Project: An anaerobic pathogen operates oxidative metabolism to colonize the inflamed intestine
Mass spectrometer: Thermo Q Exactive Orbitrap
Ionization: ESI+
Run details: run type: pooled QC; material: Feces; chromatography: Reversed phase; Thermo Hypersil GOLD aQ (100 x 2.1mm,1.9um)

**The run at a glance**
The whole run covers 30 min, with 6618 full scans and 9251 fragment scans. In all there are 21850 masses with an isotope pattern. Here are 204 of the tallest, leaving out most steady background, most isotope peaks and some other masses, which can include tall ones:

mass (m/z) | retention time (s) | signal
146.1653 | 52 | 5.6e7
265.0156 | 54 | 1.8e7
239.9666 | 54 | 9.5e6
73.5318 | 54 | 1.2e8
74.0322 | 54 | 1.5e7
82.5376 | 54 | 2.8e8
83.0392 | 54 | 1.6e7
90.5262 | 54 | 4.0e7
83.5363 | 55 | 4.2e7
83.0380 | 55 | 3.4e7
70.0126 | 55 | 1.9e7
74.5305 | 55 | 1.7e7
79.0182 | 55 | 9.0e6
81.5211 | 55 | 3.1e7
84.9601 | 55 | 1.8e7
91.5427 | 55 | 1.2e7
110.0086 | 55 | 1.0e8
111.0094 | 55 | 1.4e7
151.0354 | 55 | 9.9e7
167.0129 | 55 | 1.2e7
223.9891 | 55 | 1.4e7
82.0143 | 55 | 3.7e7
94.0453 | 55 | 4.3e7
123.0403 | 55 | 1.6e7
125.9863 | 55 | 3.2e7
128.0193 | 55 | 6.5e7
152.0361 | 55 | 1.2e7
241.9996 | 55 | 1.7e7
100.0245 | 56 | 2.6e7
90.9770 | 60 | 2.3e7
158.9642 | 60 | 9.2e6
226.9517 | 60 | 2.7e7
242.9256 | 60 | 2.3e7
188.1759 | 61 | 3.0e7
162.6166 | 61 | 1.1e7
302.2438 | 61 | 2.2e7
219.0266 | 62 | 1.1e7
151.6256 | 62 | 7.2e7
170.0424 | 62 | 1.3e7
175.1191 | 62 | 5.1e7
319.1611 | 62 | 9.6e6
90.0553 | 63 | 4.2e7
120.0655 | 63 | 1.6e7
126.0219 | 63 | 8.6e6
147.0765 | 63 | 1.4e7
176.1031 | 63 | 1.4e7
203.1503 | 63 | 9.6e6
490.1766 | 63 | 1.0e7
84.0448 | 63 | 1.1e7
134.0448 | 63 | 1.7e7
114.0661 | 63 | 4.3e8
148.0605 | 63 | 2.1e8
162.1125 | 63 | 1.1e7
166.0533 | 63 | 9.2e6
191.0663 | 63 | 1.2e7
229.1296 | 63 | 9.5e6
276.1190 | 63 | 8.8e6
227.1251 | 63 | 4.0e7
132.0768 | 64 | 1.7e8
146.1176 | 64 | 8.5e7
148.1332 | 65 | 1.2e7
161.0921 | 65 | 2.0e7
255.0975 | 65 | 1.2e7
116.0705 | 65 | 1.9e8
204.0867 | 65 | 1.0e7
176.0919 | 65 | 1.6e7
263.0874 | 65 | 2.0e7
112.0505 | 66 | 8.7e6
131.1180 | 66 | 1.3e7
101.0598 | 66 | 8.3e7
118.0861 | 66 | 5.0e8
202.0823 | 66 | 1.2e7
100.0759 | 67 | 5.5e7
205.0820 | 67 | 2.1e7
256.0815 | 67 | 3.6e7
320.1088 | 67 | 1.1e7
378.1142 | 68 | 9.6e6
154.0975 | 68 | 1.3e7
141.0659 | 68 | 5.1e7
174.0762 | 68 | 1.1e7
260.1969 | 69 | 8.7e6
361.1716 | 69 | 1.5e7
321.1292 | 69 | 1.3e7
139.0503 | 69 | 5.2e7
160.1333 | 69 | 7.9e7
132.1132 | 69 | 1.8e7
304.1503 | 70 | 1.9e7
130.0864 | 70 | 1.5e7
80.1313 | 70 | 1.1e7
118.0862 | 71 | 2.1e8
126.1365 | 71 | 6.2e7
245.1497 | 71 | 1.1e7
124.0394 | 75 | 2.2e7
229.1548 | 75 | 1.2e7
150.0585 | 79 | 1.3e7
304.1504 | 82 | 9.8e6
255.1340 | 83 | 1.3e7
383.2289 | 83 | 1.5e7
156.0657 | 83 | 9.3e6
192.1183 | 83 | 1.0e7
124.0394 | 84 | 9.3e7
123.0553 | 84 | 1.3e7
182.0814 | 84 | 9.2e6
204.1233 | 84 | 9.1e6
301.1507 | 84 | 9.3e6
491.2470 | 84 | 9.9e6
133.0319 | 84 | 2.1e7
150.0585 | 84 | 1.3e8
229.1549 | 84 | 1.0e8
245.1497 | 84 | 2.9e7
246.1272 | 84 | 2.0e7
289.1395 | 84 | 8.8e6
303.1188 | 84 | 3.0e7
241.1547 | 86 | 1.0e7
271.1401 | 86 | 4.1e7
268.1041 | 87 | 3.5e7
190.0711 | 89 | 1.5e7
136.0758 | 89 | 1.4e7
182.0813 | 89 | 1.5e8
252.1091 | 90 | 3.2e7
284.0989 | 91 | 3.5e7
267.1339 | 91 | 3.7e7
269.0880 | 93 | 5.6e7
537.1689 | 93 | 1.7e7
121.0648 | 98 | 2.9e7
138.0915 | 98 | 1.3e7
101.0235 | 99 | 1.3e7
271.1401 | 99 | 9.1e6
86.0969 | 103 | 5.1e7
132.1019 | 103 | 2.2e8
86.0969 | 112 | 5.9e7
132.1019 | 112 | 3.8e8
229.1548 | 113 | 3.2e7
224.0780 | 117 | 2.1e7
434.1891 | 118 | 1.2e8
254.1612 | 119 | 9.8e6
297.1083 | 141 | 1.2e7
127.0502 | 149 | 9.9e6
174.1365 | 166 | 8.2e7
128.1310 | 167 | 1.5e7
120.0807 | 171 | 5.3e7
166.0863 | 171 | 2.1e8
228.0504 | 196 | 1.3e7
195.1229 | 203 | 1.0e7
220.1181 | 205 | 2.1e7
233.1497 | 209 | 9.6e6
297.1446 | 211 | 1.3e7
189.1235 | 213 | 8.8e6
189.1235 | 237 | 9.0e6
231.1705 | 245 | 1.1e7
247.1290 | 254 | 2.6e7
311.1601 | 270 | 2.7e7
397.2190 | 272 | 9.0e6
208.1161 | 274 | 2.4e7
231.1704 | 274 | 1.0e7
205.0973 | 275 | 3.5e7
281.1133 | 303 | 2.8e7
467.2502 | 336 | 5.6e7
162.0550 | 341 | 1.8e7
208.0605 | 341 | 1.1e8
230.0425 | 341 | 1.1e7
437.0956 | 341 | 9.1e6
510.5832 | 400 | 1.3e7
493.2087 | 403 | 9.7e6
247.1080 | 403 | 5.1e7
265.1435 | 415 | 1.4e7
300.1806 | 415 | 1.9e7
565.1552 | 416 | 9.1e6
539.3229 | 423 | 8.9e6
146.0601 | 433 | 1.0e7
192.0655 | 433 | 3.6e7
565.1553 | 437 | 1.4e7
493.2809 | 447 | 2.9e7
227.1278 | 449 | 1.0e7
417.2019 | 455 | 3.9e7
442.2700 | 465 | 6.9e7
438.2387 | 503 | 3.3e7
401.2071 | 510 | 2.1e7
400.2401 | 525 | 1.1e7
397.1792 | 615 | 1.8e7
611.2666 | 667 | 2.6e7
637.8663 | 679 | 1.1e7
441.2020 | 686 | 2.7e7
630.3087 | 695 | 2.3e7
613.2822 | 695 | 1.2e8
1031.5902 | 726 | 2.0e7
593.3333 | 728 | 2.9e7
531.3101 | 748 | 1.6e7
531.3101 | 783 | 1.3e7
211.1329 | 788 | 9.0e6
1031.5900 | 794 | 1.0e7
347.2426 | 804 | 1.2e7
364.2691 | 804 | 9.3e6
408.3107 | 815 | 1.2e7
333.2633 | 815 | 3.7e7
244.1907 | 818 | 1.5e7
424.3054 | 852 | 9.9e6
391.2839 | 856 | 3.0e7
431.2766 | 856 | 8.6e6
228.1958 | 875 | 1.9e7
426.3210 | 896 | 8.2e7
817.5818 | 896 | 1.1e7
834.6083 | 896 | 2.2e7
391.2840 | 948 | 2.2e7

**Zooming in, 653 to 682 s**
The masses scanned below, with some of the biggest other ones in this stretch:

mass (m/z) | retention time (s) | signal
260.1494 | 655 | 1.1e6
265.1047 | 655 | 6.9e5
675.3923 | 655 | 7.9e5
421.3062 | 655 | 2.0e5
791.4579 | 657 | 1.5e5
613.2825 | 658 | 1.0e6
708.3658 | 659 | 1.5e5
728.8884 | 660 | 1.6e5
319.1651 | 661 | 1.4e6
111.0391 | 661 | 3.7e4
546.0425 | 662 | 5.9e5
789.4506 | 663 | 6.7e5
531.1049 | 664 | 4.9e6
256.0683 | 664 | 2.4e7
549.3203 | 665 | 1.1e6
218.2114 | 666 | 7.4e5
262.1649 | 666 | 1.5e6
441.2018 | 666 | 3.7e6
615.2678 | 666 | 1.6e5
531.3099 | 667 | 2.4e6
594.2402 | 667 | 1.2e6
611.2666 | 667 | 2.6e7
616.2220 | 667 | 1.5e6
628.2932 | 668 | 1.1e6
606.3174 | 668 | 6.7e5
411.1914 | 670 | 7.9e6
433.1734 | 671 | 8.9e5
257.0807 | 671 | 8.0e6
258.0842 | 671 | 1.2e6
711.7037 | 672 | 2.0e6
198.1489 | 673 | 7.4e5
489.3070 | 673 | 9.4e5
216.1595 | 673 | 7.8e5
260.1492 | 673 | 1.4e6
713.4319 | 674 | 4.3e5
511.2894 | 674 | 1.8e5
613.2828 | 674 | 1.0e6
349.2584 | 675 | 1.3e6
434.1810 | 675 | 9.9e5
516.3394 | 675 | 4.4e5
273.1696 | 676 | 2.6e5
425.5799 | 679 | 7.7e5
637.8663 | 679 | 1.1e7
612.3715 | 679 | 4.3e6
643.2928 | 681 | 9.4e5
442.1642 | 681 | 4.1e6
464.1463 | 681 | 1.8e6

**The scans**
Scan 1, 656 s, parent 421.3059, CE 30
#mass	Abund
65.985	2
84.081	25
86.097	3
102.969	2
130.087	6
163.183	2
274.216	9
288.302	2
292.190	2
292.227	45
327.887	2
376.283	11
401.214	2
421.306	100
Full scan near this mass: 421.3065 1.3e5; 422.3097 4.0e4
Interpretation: Ion formula probably C24H41N2O4+. Confidence 0.73.

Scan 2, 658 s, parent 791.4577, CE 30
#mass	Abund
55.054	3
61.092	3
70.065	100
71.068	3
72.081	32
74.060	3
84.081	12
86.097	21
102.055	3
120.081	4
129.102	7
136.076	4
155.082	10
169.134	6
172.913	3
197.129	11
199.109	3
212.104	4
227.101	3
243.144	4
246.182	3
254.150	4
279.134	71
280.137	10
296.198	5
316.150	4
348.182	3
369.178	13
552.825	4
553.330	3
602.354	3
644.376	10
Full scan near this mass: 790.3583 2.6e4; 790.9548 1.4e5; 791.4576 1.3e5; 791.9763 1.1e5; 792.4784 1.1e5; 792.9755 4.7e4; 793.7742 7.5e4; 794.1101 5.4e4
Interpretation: Fragments with one fitting formula: 155.082 C7H11N2O2+, 86.097 C5H12N+, 84.081 C5H10N+, 72.081 C4H10N+, 70.065 C4H8N+. The spectrum may be mixed.

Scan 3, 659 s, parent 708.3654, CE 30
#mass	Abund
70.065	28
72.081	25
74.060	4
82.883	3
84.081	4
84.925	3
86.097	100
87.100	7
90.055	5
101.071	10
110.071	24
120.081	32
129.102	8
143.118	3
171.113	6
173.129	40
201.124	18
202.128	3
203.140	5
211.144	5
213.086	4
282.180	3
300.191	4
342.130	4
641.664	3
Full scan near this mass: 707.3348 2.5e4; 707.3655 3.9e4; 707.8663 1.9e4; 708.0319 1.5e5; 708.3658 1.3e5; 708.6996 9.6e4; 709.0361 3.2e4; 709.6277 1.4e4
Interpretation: Fragments with one fitting formula: 173.129 C8H17N2O2+, 120.081 C8H10N+, 86.097 C5H12N+, 72.081 C4H10N+, 70.065 C4H8N+. The spectrum may be mixed.

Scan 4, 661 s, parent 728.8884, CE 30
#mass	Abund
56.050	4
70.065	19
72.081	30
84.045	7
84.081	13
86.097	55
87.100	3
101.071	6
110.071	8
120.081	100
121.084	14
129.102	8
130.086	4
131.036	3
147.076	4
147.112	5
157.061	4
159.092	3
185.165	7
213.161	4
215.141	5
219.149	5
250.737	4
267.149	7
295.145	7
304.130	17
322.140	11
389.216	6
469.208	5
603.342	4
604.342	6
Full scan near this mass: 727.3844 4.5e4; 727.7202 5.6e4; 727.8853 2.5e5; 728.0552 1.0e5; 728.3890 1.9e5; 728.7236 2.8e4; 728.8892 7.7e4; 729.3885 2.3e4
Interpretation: Fragments with one fitting formula: 120.081 C8H10N+, 86.097 C5H12N+, 84.081 C5H10N+, 72.081 C4H10N+, 70.065 C4H8N+. The spectrum may be mixed.

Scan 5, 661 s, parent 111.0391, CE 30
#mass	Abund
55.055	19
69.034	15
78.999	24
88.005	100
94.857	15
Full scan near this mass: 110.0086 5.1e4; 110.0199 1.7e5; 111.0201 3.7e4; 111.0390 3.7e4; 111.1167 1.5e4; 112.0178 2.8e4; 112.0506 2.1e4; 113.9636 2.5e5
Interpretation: Unassigned. The spectrum may be mixed.

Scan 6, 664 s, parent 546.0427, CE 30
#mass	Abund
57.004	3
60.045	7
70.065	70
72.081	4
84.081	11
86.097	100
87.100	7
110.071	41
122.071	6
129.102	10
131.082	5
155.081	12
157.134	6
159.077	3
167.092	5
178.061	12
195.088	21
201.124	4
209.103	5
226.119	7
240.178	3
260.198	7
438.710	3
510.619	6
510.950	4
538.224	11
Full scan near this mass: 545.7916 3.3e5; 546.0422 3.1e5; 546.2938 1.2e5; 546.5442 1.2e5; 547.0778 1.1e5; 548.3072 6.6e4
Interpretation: Fragments with one fitting formula: 155.081 C7H11N2O2+, 110.071 C5H8N3+, 86.097 C5H12N+, 84.081 C5H10N+, 70.065 C4H8N+. The spectrum may be mixed.

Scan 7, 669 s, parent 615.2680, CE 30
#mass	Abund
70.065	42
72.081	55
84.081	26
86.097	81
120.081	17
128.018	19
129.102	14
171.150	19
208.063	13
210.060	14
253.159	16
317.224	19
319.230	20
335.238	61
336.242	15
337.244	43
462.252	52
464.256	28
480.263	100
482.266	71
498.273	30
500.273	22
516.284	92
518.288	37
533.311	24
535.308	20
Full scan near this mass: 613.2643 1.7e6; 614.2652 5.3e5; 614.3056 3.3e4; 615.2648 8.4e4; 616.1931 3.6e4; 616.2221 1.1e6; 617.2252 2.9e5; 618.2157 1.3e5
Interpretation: Fragments with one fitting formula: 171.150 C9H19N2O+, 86.097 C5H12N+, 84.081 C5H10N+, 72.081 C4H10N+, 70.065 C4H8N+.

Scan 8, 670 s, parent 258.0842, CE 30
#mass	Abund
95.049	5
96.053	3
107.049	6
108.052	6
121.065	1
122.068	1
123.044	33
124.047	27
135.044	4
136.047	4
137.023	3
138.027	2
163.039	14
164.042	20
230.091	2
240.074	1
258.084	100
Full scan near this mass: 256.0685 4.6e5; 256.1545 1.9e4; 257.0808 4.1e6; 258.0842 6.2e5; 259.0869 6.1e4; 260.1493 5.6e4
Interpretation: [M+H]+ of C15H12O4, probably Dihydrodaidzein, O=C1c2ccc(O)cc2OCC1c1ccc(O)cc1. Confidence 0.81. Class: Isoflavonoids. What was isolated is the M+1 isotope of that ion.

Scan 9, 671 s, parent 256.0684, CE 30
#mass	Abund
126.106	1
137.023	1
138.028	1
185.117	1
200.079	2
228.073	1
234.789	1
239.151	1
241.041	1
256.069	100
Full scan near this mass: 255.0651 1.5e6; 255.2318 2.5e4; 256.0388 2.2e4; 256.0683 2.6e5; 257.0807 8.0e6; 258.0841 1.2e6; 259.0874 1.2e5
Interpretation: The ion is C15H11O4+. What was isolated is the M+1 isotope of that ion.

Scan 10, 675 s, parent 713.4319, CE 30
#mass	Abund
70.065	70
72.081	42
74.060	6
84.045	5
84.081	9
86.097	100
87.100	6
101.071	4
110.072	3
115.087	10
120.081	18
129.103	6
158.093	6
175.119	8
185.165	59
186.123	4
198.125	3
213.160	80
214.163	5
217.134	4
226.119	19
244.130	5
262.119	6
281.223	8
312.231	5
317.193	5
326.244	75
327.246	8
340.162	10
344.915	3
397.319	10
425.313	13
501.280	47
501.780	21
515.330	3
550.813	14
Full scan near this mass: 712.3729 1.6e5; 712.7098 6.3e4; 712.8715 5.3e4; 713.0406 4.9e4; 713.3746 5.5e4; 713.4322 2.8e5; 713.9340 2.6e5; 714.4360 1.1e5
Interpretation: Fragments with one fitting formula: 120.081 C8H10N+, 115.087 C5H11N2O+, 86.097 C5H12N+, 72.081 C4H10N+, 70.065 C4H8N+. The spectrum may be mixed.

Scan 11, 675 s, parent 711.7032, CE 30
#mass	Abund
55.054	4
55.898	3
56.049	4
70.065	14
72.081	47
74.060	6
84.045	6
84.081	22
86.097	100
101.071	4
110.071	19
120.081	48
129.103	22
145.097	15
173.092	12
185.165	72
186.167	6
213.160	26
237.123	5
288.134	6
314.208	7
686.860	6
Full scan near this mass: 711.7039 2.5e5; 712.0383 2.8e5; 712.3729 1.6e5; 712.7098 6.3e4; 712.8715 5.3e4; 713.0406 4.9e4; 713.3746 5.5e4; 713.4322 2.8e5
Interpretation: Fragments with one fitting formula: 129.103 C6H13N2O+, 120.081 C8H10N+, 86.097 C5H12N+, 84.081 C5H10N+, 72.081 C4H10N+. The spectrum may be mixed.

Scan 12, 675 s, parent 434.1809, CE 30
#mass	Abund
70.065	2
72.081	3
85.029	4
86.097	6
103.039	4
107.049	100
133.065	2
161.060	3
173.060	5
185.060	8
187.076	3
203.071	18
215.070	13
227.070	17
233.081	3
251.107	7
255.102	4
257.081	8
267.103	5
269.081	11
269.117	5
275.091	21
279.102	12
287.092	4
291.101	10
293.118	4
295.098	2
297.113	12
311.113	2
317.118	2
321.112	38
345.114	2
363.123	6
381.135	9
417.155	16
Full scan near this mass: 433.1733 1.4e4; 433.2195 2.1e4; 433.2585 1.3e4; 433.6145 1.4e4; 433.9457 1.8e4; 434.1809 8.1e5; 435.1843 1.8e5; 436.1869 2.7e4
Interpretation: The ion is C22H28NO8+. Confidence 0.98.

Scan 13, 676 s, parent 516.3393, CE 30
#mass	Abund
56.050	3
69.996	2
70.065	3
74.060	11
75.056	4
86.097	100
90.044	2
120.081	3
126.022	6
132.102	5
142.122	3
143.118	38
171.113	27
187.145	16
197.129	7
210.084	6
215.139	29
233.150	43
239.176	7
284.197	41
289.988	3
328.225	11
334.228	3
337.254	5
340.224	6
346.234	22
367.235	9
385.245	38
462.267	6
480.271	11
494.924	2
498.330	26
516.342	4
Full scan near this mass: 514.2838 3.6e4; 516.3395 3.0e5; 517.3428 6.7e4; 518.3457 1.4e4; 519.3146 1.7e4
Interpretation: Ion C24H46N5O7+, likely [M+H]+ of C24H45N5O7; structure open. Confidence 0.97. Class: Carboxylic acids and derivatives.

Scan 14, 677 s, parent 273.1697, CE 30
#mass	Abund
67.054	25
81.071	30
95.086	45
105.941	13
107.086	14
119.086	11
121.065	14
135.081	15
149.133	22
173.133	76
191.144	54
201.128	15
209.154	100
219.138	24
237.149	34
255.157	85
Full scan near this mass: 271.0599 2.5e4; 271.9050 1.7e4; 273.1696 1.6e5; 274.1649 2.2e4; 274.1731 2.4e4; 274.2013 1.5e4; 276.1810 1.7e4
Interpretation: Ion C14H25O5+, likely [M+H]+ of C14H24O5; structure open. Confidence 0.96.

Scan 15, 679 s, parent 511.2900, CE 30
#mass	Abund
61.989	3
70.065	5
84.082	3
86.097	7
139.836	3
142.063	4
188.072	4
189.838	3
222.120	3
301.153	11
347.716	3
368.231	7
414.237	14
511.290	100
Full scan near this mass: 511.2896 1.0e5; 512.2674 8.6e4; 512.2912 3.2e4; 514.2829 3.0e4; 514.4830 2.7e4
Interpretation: Ion C26H40N4NaO5+, likely [M+Na]+ of C26H40N4O5; structure open. Confidence 0.79.

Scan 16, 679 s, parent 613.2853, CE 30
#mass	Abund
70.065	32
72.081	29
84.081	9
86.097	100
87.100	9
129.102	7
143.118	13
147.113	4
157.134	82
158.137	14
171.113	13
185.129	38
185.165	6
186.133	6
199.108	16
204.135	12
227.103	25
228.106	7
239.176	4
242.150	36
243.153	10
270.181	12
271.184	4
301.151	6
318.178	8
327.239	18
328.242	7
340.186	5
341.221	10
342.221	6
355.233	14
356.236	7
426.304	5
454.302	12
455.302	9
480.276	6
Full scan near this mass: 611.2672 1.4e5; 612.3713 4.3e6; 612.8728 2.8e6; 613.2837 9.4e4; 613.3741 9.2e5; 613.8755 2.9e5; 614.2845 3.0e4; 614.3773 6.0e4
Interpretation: Fragments with one fitting formula: 171.113 C8H15N2O2+, 157.134 C8H17N2O+, 86.097 C5H12N+, 72.081 C4H10N+, 70.065 C4H8N+. The spectrum may be mixed.

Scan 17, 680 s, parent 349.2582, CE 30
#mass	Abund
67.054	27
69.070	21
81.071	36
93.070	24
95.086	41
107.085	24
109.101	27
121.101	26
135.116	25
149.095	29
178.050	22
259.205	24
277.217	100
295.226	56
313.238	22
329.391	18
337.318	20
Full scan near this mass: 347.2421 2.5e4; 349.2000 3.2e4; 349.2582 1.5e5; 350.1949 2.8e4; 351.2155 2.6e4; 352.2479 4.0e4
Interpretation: Ion C18H37O6+, likely [M+H]+ of C18H36O6; structure open. Confidence 0.95.
Ranked candidates for C18H36O6 [M+H]+:
- 9,10,12,13-Tetrahydroxyoctadecanoic acid, CCCCCC(O)C(O)CC(O)C(O)CCCCCCCC(=O)O 0.14
- Tetrasclerol E, CCCC(O)C(O)CCC(O)C(O)CCCCCCCCC(=O)O 0.05
- other 0.81

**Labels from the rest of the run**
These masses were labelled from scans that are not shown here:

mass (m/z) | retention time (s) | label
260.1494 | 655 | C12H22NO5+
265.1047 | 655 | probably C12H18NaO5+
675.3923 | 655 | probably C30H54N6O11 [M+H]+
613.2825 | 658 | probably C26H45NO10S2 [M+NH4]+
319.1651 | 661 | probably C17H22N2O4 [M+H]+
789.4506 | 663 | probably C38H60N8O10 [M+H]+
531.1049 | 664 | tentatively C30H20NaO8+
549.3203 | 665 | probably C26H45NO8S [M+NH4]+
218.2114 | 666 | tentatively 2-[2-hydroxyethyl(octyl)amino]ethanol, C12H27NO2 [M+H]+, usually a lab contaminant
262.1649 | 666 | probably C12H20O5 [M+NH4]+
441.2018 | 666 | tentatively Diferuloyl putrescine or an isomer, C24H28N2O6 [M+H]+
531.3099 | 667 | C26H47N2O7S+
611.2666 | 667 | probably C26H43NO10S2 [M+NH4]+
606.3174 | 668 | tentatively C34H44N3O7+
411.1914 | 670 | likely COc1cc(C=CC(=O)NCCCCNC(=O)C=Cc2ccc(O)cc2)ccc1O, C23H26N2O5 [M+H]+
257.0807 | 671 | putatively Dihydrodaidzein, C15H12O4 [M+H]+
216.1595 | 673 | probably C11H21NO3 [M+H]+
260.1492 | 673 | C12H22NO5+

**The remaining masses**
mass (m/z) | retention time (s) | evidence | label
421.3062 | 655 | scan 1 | tentatively C24H41N2O4+
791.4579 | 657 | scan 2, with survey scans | probably an isotope peak of 790.9557
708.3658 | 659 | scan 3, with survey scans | probably an isotope peak of 708.0321
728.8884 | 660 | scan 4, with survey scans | probably an isotope peak of 727.8857
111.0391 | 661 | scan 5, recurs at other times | unassigned (perhaps background, or a peak's tail)
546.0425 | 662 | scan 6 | unassigned
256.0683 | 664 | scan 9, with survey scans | probably an isotope peak of 255.0650
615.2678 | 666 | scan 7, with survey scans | probably an isotope peak of 611.2666
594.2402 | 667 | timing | probably [M+H]+ of the molecule that gives 611.2666 (C26H43NO10S2)
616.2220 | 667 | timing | probably [M+Na]+ of the molecule that gives 611.2666 (C26H43NO10S2)
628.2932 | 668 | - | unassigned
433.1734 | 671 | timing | probably [M+Na]+ of the molecule that gives 411.1914 (C23H26N2O5)
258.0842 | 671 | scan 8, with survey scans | probably an isotope peak of 257.0807
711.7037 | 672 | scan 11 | unassigned
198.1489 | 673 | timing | probably [M+H-H2O]+ of the molecule that gives 216.1595 (C11H21NO3)
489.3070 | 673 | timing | probably [M+H]+ of the molecule that gives 511.2894 (C26H40N4O5)
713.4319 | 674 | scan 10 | unassigned
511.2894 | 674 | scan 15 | probably C26H40N4O5 [M+Na]+
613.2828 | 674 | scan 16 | unassigned
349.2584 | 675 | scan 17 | probably C18H36O6 [M+H]+
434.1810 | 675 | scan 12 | C22H28NO8+
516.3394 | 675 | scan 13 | probably C24H45N5O7 [M+H]+
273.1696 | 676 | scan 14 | probably C14H24O5 [M+H]+
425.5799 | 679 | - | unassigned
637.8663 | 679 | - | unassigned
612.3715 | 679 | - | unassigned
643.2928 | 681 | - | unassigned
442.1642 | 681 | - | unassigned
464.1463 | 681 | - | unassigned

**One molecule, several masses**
- At 667 s, 3 masses probably come from one molecule, C26H43NO10S2: 611.2666 [M+NH4]+, 594.2402 [M+H]+ and 616.2220 [M+Na]+.
- At 670 s, 2 masses probably come from one molecule, likely COc1cc(C=CC(=O)NCCCCNC(=O)C=Cc2ccc(O)cc2)ccc1O (C23H26N2O5): 411.1914 [M+H]+ and 433.1734 [M+Na]+.
- At 673 s, 2 masses probably come from one molecule, C11H21NO3: 216.1595 [M+H]+ and 198.1489 [M+H-H2O]+.
- At 674 s, 2 masses probably come from one molecule, C26H40N4O5: 511.2894 [M+Na]+ and 489.3070 [M+H]+.